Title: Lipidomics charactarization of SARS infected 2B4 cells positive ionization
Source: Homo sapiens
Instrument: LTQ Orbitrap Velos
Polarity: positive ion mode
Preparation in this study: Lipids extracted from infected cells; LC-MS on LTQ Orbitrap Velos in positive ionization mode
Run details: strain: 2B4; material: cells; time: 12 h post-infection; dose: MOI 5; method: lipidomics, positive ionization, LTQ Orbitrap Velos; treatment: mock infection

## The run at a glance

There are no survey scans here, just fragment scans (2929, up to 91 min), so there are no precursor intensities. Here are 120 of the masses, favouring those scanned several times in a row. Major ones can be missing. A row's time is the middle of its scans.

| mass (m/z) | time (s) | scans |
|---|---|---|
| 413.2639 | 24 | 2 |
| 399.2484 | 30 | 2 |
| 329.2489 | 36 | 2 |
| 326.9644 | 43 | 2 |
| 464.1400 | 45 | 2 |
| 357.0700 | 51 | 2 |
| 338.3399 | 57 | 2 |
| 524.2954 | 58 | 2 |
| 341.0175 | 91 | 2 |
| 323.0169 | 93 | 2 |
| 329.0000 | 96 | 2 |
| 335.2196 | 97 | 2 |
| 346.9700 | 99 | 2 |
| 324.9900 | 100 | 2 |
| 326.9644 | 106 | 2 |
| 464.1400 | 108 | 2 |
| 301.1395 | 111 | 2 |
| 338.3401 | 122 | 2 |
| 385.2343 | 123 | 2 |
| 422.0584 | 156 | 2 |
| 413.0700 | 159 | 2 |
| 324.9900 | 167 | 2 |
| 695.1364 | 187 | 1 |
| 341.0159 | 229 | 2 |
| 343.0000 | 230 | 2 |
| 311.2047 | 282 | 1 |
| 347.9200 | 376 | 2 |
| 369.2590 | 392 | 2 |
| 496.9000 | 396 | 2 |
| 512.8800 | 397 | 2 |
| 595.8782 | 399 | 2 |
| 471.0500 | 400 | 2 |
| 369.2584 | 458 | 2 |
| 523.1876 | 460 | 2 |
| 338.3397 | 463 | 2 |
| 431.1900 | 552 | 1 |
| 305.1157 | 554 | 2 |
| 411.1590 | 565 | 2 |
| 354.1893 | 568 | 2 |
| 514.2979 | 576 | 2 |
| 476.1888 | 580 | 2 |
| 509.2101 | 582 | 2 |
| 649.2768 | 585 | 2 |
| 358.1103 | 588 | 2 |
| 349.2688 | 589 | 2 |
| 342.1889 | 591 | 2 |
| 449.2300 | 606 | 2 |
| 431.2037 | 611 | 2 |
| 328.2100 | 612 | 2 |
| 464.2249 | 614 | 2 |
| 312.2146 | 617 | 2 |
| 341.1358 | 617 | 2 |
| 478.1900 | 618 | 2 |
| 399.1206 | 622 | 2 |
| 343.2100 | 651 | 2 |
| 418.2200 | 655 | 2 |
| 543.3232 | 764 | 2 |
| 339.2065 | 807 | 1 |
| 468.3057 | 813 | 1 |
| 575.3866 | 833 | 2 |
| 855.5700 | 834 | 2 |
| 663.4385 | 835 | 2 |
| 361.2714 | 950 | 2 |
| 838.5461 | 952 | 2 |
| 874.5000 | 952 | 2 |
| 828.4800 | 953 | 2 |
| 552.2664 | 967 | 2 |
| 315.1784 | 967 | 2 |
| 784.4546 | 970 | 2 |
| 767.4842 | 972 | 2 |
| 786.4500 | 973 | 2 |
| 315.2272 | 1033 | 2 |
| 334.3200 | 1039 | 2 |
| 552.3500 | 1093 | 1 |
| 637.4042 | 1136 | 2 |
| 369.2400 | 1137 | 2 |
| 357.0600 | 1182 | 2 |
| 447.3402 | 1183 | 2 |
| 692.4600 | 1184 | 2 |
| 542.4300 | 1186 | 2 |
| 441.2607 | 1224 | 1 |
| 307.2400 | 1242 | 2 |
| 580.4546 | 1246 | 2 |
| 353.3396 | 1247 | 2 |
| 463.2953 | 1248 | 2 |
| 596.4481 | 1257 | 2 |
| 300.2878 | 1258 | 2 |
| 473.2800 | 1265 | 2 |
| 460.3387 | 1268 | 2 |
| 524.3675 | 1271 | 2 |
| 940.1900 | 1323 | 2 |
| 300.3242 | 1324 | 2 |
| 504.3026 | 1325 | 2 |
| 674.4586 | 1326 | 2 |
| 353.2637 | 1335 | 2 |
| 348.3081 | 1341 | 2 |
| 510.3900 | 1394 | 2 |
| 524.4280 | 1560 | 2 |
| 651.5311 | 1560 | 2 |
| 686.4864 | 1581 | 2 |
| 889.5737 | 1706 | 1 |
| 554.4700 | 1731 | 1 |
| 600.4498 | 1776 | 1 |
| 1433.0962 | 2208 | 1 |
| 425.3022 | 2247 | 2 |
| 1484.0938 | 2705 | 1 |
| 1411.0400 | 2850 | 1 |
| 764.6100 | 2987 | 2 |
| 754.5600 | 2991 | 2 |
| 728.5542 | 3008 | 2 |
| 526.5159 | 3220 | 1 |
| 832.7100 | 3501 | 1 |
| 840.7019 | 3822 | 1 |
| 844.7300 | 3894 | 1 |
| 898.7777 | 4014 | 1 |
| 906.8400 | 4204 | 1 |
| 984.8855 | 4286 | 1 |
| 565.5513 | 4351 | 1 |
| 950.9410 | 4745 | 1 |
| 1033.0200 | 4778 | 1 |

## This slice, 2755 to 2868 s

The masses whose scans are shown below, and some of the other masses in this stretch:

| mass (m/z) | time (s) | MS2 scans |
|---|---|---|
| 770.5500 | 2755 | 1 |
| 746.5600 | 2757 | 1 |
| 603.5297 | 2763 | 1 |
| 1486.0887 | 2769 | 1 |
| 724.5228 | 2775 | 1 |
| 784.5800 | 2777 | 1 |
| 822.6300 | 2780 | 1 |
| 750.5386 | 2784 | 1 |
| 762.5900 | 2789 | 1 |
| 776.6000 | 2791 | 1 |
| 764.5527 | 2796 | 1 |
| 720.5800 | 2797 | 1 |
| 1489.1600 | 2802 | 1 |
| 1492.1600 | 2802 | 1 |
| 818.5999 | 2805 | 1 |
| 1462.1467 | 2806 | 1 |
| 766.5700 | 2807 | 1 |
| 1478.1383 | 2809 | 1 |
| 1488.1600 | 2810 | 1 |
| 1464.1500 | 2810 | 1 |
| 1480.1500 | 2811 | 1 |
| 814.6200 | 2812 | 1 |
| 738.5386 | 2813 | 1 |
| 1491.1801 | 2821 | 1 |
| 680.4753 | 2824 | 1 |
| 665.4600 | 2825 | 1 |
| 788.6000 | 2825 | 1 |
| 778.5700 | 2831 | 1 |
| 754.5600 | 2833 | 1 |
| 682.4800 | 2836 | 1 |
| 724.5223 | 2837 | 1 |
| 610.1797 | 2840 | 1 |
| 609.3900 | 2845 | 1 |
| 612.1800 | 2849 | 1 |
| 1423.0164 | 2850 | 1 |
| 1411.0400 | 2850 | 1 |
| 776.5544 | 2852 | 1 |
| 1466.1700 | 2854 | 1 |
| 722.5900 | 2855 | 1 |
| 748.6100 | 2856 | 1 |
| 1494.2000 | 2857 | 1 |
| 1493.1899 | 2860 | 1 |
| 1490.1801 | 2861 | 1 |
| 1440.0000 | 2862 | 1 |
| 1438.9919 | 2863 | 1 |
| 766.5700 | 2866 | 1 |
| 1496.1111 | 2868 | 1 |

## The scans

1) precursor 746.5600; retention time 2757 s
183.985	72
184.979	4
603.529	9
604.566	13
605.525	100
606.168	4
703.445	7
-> Best ion formula, uncertain: C41H81NO8P+. This scan alone may not settle the call. Confidence 0.70.
Peak assignments:
- 604.566 C39H74NO3+

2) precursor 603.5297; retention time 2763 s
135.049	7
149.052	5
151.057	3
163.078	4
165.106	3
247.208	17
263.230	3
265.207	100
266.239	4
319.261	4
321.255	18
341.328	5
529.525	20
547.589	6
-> Best ion formula, uncertain: C39H71O4+. This scan alone may not settle the call.

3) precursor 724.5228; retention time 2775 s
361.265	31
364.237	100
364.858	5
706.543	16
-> Composition C41H75NO7P+; not identified further. Confidence 0.91. Class: Glycerophospholipids. This scan alone may not settle the call.

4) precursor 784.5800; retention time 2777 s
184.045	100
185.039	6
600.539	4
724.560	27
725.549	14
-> Best ion formula, uncertain: C44H83NO8P+. This scan alone may not settle the call.

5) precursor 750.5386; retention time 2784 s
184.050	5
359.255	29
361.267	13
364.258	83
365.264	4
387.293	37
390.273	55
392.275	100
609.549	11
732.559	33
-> Best ion formula, uncertain: C43H77NO7P+. Confidence 0.80. Class: Glycerophospholipids.
Peak assignments:
- 359.255 C23H35O3+
- 390.273 C20H41NO4P+

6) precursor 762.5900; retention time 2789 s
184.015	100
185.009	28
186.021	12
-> Best ion formula, uncertain: C42H85NO8P+. This scan alone may not settle the call. Confidence 0.68.
Peak assignments:
- 184.015 C7H7NO3P+

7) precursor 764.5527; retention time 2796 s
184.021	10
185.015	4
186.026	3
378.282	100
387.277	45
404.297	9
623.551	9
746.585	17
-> Best ion formula, uncertain: C44H79NO7P+. This scan alone may not settle the call.

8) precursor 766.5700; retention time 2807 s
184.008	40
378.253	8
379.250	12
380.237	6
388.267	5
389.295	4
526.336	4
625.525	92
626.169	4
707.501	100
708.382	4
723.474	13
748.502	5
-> Best ion formula, uncertain: C44H81NO7P+. This scan alone may not settle the call. Confidence 0.71.
Peak assignments:
- 707.501 C41H72O7P+ (loss of C3H9N)

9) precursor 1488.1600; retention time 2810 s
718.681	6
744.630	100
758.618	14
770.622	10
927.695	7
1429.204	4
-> Best ion formula, uncertain: C84H165N2O14P2+. Another ion of the same compound would help confirm this. Some main peaks are unassigned, so the spectrum may be mixed.

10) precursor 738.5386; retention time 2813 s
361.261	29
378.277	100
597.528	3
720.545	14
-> Composition C42H77NO7P+; not identified further. Confidence 0.91.

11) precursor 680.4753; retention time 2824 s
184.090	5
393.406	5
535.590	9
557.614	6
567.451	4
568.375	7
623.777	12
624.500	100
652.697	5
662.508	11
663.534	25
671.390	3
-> Formula candidates: C42H67NO4P+, score 0.09.

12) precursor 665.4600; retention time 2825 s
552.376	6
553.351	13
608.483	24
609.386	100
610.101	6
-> Best ion formula, uncertain: C42H64O4P+. The selected precursor is its M+2 isotope peak.

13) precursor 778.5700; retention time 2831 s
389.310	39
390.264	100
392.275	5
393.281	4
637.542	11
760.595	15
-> Probably PE O-40:6, C45H80NO7P, as [M+H]+. Confidence 0.76.
Peak assignments:
- 390.264 C23H36NO4+
- 392.275 C23H38NO4+

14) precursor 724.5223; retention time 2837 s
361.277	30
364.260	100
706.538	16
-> Best ion formula, uncertain: C41H75NO7P+. Confidence 0.87. Class: Glycerophospholipids. This scan alone may not settle the call.

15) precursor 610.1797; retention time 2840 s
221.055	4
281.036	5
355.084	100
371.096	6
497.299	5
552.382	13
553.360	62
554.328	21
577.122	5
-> Likely siloxane background ion. This scan alone may not settle the call. Confidence 0.92.

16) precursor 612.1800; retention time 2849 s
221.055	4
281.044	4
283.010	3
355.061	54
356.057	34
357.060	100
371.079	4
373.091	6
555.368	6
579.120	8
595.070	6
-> Likely siloxane background ion. This scan alone may not settle the call. Confidence 0.92.

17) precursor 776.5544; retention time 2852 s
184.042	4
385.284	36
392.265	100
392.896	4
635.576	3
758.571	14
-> Best ion formula, uncertain: C45H79NO7P+. This scan alone may not settle the call.

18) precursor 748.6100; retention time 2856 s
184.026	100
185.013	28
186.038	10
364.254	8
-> Formula candidates: C42H87NO7P+, score 0.13.

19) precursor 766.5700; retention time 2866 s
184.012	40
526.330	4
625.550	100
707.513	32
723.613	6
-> Best ion formula, uncertain: C44H81NO7P+. This scan alone may not settle the call. Confidence 0.68.
Peak assignments:
- 625.550 C42H73O3+

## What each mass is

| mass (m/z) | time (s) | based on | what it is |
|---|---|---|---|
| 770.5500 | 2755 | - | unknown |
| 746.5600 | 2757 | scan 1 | tentatively C41H81NO8P+ |
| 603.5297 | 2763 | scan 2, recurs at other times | tentatively C39H71O4+ (perhaps background, or a peak's tail) |
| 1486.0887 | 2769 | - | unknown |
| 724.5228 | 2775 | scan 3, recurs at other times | probably C41H75NO7P+ (perhaps background, or a peak's tail) |
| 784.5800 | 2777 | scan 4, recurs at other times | tentatively C44H83NO8P+ (perhaps background, or a peak's tail) |
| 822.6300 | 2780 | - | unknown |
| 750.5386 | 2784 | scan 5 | tentatively C43H77NO7P+ |
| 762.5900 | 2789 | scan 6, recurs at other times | tentatively C42H85NO8P+ (perhaps background, or a peak's tail) |
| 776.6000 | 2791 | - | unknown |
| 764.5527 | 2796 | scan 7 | tentatively C44H79NO7P+ |
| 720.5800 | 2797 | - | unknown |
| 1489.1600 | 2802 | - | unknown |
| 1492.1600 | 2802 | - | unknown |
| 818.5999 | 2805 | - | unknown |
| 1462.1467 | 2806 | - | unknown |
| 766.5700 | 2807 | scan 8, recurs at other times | tentatively C44H81NO7P+ (perhaps background, or a peak's tail) |
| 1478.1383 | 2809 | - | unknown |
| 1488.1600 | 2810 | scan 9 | tentatively C84H165N2O14P2+ (the spectrum may be mixed) |
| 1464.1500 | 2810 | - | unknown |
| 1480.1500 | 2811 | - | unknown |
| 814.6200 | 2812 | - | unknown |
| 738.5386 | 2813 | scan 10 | C42H77NO7P+ |
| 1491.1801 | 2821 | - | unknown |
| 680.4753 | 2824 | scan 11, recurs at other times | unknown (perhaps background, or a peak's tail) |
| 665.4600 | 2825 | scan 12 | perhaps an isotope peak of C42H64O4P+ |
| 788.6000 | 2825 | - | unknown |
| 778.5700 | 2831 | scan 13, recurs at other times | likely PE O-40:6, C45H80NO7P [M+H]+ (perhaps background, or a peak's tail) |
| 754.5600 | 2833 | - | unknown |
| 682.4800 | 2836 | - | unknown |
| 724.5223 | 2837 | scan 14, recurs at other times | tentatively C41H75NO7P+ (perhaps background, or a peak's tail) |
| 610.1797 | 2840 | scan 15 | probably a siloxane background ion |
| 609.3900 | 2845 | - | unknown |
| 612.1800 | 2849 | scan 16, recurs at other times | probably a siloxane background ion (perhaps background, or a peak's tail) |
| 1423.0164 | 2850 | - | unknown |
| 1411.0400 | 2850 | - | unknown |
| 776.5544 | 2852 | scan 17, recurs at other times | tentatively C45H79NO7P+ (perhaps background, or a peak's tail) |
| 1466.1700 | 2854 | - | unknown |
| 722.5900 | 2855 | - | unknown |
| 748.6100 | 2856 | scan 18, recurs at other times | unknown (perhaps background, or a peak's tail) |
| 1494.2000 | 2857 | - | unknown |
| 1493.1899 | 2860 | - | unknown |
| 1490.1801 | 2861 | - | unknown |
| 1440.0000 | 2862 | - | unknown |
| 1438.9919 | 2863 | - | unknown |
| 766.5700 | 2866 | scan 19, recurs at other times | tentatively C44H81NO7P+ (perhaps background, or a peak's tail) |
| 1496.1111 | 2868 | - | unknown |